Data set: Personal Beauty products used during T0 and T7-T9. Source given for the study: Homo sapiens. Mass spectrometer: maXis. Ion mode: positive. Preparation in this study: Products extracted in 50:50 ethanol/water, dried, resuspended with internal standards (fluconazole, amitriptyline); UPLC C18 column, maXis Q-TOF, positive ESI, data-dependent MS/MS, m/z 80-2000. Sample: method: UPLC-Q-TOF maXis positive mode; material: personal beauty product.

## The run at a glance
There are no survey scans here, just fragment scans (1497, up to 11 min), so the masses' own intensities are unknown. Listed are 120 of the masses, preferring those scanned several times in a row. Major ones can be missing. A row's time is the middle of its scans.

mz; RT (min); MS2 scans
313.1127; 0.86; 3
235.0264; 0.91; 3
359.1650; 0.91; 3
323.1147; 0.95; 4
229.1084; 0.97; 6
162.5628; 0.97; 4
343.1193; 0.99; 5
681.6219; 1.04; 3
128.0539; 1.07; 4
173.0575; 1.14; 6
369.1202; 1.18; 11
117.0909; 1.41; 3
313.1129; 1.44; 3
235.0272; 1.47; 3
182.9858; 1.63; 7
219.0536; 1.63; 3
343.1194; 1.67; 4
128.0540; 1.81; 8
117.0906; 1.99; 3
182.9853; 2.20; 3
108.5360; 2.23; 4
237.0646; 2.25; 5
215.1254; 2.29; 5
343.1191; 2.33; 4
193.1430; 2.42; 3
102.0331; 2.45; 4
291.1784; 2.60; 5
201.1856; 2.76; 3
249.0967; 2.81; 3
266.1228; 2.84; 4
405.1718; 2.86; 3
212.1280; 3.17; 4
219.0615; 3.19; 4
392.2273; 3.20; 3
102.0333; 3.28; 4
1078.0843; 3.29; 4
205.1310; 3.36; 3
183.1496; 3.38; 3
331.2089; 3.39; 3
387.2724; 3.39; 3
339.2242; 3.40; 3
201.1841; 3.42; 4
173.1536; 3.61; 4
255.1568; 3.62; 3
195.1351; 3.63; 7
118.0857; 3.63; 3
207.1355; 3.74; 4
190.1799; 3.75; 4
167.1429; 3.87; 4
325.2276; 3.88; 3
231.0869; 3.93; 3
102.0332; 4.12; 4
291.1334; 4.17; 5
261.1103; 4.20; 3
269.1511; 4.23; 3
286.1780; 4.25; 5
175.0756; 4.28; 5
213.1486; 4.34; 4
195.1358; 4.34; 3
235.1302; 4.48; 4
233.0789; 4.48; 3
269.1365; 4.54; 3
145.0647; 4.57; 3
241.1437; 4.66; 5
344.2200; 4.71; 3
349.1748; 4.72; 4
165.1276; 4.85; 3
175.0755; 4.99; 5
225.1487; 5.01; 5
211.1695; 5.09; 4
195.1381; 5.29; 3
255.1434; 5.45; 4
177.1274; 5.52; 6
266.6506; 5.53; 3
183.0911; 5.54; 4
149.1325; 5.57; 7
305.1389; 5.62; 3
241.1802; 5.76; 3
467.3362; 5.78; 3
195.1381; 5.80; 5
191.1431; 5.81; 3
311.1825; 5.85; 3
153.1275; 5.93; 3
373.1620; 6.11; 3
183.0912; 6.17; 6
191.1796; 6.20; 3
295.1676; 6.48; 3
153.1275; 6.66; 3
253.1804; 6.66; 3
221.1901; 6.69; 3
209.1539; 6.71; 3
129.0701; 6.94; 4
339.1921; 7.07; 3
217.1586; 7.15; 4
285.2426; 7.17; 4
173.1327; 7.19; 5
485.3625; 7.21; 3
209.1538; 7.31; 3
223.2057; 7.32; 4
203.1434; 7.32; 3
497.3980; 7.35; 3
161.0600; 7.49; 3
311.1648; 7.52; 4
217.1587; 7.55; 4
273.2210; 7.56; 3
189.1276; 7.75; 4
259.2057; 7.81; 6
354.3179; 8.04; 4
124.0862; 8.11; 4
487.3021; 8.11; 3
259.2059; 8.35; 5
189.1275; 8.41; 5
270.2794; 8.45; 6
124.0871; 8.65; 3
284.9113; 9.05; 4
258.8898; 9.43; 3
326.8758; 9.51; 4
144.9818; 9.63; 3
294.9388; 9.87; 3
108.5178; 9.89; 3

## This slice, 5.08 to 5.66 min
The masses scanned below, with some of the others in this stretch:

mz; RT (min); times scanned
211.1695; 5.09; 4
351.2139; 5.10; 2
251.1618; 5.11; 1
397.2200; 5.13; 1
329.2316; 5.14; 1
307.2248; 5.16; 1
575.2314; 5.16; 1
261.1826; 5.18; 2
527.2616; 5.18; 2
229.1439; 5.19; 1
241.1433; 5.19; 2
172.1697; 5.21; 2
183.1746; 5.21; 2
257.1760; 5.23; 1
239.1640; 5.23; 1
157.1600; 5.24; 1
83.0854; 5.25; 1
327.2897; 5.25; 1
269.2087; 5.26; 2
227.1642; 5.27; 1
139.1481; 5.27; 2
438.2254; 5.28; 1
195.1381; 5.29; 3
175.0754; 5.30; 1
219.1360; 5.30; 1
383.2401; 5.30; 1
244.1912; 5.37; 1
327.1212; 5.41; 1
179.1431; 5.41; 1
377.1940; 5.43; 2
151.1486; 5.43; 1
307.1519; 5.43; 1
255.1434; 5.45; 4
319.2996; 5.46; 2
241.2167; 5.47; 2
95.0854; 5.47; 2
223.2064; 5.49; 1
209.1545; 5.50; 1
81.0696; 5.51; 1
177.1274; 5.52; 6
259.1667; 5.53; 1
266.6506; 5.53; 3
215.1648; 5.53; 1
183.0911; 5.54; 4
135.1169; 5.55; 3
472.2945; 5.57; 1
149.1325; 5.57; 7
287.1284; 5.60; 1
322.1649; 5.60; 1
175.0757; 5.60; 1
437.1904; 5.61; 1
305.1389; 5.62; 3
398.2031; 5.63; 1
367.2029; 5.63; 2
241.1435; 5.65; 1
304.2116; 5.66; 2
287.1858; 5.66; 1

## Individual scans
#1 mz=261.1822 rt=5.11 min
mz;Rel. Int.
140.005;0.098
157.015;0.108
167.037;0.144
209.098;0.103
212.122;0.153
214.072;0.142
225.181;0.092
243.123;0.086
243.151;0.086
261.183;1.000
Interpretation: No confident formula. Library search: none.

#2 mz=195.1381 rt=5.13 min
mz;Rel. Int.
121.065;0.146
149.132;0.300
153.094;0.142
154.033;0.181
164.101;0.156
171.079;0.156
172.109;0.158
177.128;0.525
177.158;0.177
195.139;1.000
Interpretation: Losses from the precursor: H2O to 177.128, CH2O2 to 149.132. Fragments: 177.128 C12H17O+, 149.132 C11H17+, 121.065 C8H9O+. Composition C12H19O2+; not identified further.

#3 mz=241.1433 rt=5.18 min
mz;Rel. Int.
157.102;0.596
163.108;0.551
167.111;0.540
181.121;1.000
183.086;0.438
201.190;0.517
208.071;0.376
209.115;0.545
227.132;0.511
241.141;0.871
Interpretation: Losses from the precursor: C2H4O2 to 181.121. Tentative composition C13H21O4+. Much of the strong signal is not assigned to this ion.

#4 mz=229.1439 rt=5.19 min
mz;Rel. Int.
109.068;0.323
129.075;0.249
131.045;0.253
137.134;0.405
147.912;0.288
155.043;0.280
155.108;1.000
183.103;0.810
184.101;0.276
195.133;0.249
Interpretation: Losses from the precursor: C2H6O to 183.103. Low-mass fragments fit 155.108 C9H15O2+, 137.134 C10H17+. No confident formula. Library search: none.

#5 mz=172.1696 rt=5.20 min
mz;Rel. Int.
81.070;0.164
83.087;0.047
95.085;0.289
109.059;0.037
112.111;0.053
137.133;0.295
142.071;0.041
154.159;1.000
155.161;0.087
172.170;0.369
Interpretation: Losses from the precursor: H2O to 154.159, H2O + NH3 to 137.133. Ion C10H22NO+, likely [M+H]+ of C10H21NO; structure open. This scan alone may not settle the call.
Possible structures for C10H21NO [M+H]+ (probability):
  3-(aminomethyl)-3,5,5-trimethylcyclohexan-1-ol, CC1(C)CC(O)CC(C)(CN)C1: 12%
  8-amino-2,6-dimethyloct-7-en-2-ol, CC(C=CN)CCCC(C)(C)O: 3%
  something else: 85%

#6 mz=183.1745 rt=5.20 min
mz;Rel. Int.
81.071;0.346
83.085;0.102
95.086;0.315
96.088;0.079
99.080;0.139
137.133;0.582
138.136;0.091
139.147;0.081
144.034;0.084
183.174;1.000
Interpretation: Composition C12H23O+; not identified further.

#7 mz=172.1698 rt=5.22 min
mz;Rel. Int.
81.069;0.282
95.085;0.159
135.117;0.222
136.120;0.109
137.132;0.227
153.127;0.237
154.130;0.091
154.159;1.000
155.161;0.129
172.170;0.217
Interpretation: Fragments: 154.159 C10H20N+, 81.069 C6H9+. Ion C10H22NO+, likely [M+H]+ of C10H21NO; structure open.
Possible structures for C10H21NO [M+H]+ (probability):
  3-(aminomethyl)-3,5,5-trimethylcyclohexan-1-ol, CC1(C)CC(O)CC(C)(CN)C1: 13%
  8-amino-2,6-dimethyloct-7-en-2-ol, CC(C=CN)CCCC(C)(C)O: 3%
  something else: 84%

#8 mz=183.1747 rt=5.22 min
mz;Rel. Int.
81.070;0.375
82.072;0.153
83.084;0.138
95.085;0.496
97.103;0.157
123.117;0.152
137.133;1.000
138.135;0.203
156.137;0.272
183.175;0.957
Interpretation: Composition C12H23O+; not identified further.

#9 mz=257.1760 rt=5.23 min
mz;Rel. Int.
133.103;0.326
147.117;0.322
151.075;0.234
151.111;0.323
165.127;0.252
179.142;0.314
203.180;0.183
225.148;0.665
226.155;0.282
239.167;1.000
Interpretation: Losses from the precursor: CH4O to 225.148. Fragment formulas: 225.148 C13H21O3+, 151.111 C10H15O+. Tentative composition C14H25O4+.

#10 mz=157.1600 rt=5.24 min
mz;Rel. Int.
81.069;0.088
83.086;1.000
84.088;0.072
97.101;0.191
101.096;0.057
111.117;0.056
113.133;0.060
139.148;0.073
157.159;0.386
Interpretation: [M+H]+ of C10H20O; best candidate, uncertain: Menthol(-), CC1CCC(C(C)C)C(O)C1.
Possible structures (probability):
  Menthol(-), CC1CCC(C(C)C)C(O)C1 as [M+H]+: 52%
  2,7-dimethyloctane-2,7-diol, CC(C)(O)CCCCC(C)(C)O as [M+H-H2O]+: 4%
  Carvomenthol, CC(C)C1CCC(C)C(O)C1 as [M+H]+: 3%
  something else: 41%

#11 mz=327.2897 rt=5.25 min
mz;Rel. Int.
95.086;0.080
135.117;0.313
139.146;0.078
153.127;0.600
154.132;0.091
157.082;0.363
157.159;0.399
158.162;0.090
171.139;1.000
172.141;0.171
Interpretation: Tentative composition C20H39O3+.

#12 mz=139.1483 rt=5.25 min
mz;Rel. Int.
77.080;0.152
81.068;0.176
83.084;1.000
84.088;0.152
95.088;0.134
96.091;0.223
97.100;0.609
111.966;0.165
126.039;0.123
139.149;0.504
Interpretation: Appears at about the same time as scan 10, and the two masses fit one molecule, C10H20O, as [M+H]+ there and [M+H-H2O]+ here. The ion is then C10H19+.

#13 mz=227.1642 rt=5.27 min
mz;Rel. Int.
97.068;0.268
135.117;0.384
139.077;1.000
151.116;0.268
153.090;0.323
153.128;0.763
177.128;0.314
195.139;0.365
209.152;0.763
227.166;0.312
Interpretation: Composition C13H23O3+; not identified further.
Possible structures for C13H22O3 [M+H]+ (probability):
  Methyl dihydrojasmonate, CCCCCC1C(=O)CCC1CC(=O)OC: 32%
  methyl 2-[2-(3-methylbutyl)-3-oxocyclopentyl]acetate, COC(=O)CC1CCC(=O)C1CCC(C)C: 4%
  something else: 64%

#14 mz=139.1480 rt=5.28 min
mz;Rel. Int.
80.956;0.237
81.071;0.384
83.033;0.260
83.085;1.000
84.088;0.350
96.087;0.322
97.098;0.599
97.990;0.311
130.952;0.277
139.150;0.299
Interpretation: Appears at about the same time as scan 10, and the two masses fit one molecule, C10H20O, as [M+H]+ there and [M+H-H2O]+ here. So this ion is probably C10H19+.

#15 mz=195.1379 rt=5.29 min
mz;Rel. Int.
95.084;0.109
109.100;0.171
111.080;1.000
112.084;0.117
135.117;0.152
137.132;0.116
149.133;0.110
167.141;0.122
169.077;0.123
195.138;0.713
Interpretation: Fragments: 135.117 C10H15+, 111.080 C7H11O+, 109.100 C8H13+. Composition C12H19O2+; not identified further.

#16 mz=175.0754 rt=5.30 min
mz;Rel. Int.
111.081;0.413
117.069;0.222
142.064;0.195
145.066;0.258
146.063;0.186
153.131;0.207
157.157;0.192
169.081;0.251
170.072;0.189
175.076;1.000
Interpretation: Losses from the precursor: CH2O to 145.066. Tentative composition C11H11O2+. This spectrum alone may not be enough to confirm it. Much of the strong signal is not assigned to this ion.

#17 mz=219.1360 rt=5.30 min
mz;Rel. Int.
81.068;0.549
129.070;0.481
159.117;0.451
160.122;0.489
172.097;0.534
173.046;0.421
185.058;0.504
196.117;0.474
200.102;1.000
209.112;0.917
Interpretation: No confident formula. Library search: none.

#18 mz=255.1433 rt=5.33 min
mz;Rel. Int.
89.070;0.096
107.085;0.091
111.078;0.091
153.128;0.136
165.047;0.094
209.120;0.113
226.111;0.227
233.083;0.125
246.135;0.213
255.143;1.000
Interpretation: Low-mass fragments fit 153.128 C10H17O+, 107.085 C8H11+, 89.070 C3H9N2O+. No confident formula. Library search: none.

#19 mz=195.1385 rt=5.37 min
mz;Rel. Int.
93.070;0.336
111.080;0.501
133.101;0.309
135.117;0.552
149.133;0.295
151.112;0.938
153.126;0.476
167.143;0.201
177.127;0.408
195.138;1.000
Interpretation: Assigned ions: 153.126 C10H17O+, 151.112 C10H15O+, 135.117 C10H15+, 111.080 C7H11O+. Composition C12H19O2+; not identified further.

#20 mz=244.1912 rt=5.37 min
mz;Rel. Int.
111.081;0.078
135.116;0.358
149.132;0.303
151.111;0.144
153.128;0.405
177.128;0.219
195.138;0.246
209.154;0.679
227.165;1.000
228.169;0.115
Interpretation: Losses from the precursor: NH3 to 227.165, H2O + NH3 to 209.154, C3H9NO2 to 153.128. [M+NH4]+ of C13H22O3; probably Methyl dihydrojasmonate, CCCCCC1C(=O)CCC1CC(=O)OC or a near isomer.
Possible structures for C13H22O3 [M+NH4]+ (probability):
  Methyl dihydrojasmonate, CCCCCC1C(=O)CCC1CC(=O)OC: 36%
  methyl 2-(3-oxo-1-pentylcyclopentyl)acetate, CCCCCC1(CC(=O)OC)CCC(=O)C1: 4%
  methyl 2-(5-tert-butyl-2-oxocyclohexyl)acetate, COC(=O)CC1CC(C(C)(C)C)CCC1=O: 3%
  methyl (3S)-3-[(1S)-2-oxocyclopentyl]heptanoate, CCCCC(CC(=O)OC)C1CCCC1=O: 3%
  something else: 54%

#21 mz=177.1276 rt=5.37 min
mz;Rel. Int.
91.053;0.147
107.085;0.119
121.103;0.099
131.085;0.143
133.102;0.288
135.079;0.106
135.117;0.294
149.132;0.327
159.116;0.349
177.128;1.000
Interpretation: Fragments: 159.116 C12H15+, 149.132 C11H17+, 135.117 C10H15+. Composition C12H17O+; not identified further.

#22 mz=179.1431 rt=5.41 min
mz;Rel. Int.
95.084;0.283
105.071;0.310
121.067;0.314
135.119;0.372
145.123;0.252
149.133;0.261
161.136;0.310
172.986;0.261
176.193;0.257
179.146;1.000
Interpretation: Losses from the precursor: CH2O to 149.133. Low-mass fragments fit 149.133 C11H17+, 105.071 C8H9+. No confident formula. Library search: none.

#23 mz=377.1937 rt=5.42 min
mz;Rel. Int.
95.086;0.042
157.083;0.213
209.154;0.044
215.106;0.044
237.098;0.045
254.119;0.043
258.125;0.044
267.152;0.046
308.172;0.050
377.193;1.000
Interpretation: Low-mass fragments fit 95.086 C7H11+. No confident formula. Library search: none.

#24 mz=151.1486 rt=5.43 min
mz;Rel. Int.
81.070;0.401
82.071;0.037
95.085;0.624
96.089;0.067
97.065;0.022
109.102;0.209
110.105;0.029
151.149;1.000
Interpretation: Assigned product ions: 109.102 C8H13+, 95.085 C7H11+, 81.070 C6H9+. Composition C11H19+; not identified further.

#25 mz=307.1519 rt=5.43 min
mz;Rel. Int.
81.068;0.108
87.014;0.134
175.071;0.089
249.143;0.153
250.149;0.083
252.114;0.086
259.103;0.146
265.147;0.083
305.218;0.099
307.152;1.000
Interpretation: Tentative composition C15H24NaO5+. This spectrum alone may not be enough to confirm it.

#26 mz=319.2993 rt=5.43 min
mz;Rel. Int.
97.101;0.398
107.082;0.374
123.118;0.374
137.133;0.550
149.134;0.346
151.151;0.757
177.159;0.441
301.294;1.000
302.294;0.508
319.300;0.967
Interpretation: Tentative composition C22H39O+. Much of the strong signal is not assigned to this ion.

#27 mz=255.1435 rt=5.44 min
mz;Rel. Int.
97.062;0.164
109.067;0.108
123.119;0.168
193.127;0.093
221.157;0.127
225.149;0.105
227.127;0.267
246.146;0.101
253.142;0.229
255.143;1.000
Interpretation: No confident formula. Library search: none.

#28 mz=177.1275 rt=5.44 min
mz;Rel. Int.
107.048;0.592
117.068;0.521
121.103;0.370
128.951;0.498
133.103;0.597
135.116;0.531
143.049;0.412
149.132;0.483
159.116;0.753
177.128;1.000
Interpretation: Losses from the precursor: H2O to 159.116, CO to 149.132, C2H2O to 135.116. Peaks explained: 159.116 C12H15+, 135.116 C10H15+, 107.048 C7H7O+. Composition C12H17O+; not identified further.

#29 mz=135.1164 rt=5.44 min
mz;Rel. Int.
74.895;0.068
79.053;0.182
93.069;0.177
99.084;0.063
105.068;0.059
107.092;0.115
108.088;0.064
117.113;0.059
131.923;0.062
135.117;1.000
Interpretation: Losses from the precursor: C3H6 to 93.069, C4H8 to 79.053. Tentative composition C10H15+.

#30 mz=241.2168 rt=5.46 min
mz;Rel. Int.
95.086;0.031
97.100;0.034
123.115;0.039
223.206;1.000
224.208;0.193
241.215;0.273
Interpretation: Ion C15H29O2+, likely [M+H]+ of C15H28O2; structure open.
Possible structures for C15H28O2 [M+H]+ (probability):
  CC(C)(O)C1CCC2(C)CCCC(C)(O)C2C1: 9%
  7-epi-ent-eudesmane-5,11-diol, CC1CCCC2(C)CCC(C(C)(C)O)CC12O: 5%
  2,2-dimethyl-5-(6-methyloctan-2-yl)oxolan-3-one, CCC(C)CCCC(C)C1CC(=O)C(C)(C)O1: 4%
  something else: 82%

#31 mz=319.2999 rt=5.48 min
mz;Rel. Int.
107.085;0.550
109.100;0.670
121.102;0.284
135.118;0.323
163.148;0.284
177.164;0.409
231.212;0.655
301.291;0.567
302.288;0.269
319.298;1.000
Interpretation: Losses from the precursor: H2O to 301.291. Tentative composition C22H39O+.

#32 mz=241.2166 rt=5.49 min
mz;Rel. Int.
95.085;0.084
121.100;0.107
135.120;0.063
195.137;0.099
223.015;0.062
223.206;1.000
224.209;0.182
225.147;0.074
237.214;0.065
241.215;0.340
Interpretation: Losses from the precursor: H2O to 223.206. Assigned ions: 223.206 C15H27O+, 121.100 C9H13+, 95.085 C7H11+. [M+H]+ of C15H28O2; best candidate, uncertain: CC(C)(O)C1CCC2(C)CCCC(C)(O)C2C1.
Possible structures for C15H28O2 [M+H]+ (probability):
  CC(C)(O)C1CCC2(C)CCCC(C)(O)C2C1: 56%
  7-epi-ent-eudesmane-5,11-diol, CC1CCCC2(C)CCC(C(C)(C)O)CC12O: 9%
  4-(3-methylcyclohexyl)-2-propan-2-yloxan-4-ol, CC1CCCC(C2(O)CCOC(C(C)C)C2)C1: 5%
  something else: 30%

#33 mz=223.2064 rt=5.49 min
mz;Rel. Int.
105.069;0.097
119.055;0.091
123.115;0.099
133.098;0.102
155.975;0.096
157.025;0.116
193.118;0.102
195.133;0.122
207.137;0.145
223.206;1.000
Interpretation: Tentative composition C15H27O+.

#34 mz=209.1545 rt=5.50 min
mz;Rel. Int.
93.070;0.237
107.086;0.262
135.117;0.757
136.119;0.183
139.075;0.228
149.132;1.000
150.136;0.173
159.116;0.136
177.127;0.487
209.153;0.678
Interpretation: Composition C13H21O2+; not identified further. Class: Fatty Acyls.

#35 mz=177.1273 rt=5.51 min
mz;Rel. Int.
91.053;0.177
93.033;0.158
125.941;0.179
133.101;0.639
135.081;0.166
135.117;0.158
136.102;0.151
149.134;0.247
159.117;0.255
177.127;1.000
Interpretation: Assigned product ions: 159.117 C12H15+, 135.081 C9H11O+, 133.101 C10H13+, 91.053 C7H7+. Composition C12H17O+; not identified further.

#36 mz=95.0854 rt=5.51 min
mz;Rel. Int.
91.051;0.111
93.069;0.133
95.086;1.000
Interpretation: Composition C7H11+; not identified further.

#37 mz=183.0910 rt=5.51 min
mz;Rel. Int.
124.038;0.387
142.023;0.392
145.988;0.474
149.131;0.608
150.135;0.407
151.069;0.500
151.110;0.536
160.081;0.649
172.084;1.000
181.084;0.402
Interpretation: No confident formula. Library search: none.

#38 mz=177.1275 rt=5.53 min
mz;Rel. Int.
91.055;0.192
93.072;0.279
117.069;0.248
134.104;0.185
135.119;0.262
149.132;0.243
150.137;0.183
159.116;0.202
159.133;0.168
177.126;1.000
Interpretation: Losses from the precursor: H2O to 159.116, CO to 149.132. Composition C12H17O+; not identified further.

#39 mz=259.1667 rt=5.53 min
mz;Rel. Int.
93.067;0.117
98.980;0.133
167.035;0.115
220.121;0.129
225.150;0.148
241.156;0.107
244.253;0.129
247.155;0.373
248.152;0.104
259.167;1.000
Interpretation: Losses from the precursor: H2O to 241.156. Composition C15H24NaO2+; not identified further. This ion alone may not settle the call.

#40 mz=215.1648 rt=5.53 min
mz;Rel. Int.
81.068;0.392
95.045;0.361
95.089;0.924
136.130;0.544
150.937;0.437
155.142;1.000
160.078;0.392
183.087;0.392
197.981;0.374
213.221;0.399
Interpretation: Losses from the precursor: C2H4O2 to 155.142. Tentative composition C12H23O3+. Much of the strong signal is not assigned to this ion.

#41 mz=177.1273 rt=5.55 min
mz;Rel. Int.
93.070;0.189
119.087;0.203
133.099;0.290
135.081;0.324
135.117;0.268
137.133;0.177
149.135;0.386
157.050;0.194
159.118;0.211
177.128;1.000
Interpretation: Losses from the precursor: C2H2O to 135.117, C3H6 to 135.081. Composition C12H17O+; not identified further.

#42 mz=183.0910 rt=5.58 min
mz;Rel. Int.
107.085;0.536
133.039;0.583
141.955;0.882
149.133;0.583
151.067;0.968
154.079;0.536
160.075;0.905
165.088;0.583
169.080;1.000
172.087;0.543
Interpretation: Low-mass fragments fit 107.085 C8H11+. No confident formula. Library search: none.

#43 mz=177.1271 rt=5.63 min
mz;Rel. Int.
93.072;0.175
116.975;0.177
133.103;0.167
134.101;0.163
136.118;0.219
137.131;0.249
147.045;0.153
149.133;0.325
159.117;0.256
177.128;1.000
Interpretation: Losses from the precursor: H2O to 159.117. Ion C12H17O+, likely [M+H]+ of C12H16O; structure open. Much of the strong signal is not assigned to this ion.

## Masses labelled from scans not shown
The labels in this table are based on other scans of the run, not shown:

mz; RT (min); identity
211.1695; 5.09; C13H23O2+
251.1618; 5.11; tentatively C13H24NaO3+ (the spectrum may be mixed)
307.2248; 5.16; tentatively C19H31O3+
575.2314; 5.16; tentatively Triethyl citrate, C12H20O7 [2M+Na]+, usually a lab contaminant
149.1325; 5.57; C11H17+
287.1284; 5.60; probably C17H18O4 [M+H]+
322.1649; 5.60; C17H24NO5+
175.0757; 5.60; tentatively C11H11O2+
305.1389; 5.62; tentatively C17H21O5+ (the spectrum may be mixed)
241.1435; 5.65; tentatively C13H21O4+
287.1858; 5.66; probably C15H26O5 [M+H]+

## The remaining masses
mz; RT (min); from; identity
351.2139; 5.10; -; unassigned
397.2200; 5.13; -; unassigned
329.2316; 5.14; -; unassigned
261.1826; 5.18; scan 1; unassigned
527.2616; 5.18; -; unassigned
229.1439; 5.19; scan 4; unassigned
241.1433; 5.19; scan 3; tentatively C13H21O4+ (the spectrum may be mixed)
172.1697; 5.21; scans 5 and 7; probably C10H21NO [M+H]+
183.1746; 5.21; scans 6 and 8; C12H23O+
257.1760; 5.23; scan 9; tentatively C14H25O4+
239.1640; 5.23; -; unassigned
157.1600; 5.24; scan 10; tentatively Menthol(-), C10H20O [M+H]+
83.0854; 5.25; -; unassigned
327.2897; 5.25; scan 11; tentatively C20H39O3+
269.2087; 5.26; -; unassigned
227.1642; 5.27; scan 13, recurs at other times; C13H23O3+ (perhaps background, or a peak's tail)
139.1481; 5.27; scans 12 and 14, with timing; probably [M+H-H2O]+ of the molecule that gives 157.1600 (tentatively Menthol(-))
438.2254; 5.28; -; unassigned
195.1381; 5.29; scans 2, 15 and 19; probably C12H19O2+
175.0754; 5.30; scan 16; tentatively C11H11O2+ (the spectrum may be mixed)
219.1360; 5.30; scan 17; unassigned
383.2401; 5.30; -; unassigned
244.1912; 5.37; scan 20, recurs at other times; likely Methyl dihydrojasmonate or an isomer, C13H22O3 [M+NH4]+ (perhaps background, or a peak's tail)
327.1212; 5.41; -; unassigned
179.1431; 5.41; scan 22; unassigned
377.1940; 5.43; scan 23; unassigned
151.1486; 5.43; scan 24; C11H19+
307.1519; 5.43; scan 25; tentatively C15H24NaO5+
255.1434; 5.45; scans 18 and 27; unassigned
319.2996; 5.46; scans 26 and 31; tentatively C22H39O+ (the spectrum may be mixed)
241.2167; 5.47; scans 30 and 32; tentatively CC(C)(O)C1CCC2(C)CCCC(C)(O)C2C1, C15H28O2 [M+H]+
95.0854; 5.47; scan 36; probably C7H11+
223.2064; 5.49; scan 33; tentatively C15H27O+
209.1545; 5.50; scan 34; C13H21O2+
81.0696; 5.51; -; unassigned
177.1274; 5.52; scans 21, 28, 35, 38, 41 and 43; probably C12H16O [M+H]+ (the spectrum may be mixed)
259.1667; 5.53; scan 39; probably C15H24NaO2+
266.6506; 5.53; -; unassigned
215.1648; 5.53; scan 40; tentatively C12H23O3+ (the spectrum may be mixed)
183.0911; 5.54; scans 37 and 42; unassigned
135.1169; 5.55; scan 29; tentatively C10H15+
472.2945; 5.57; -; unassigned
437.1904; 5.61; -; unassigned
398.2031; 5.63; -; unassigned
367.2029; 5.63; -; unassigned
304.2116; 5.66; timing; probably [M+NH4]+ of the molecule that gives 287.1858 (C15H26O5)

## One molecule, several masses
- At 5.24 min, 2 masses probably come from one molecule, tentatively Menthol(-) (C10H20O): 157.1600 [M+H]+ and 139.1481 [M+H-H2O]+.
- At 5.66 min, 2 masses probably come from one molecule, C15H26O5: 287.1858 [M+H]+ and 304.2116 [M+NH4]+.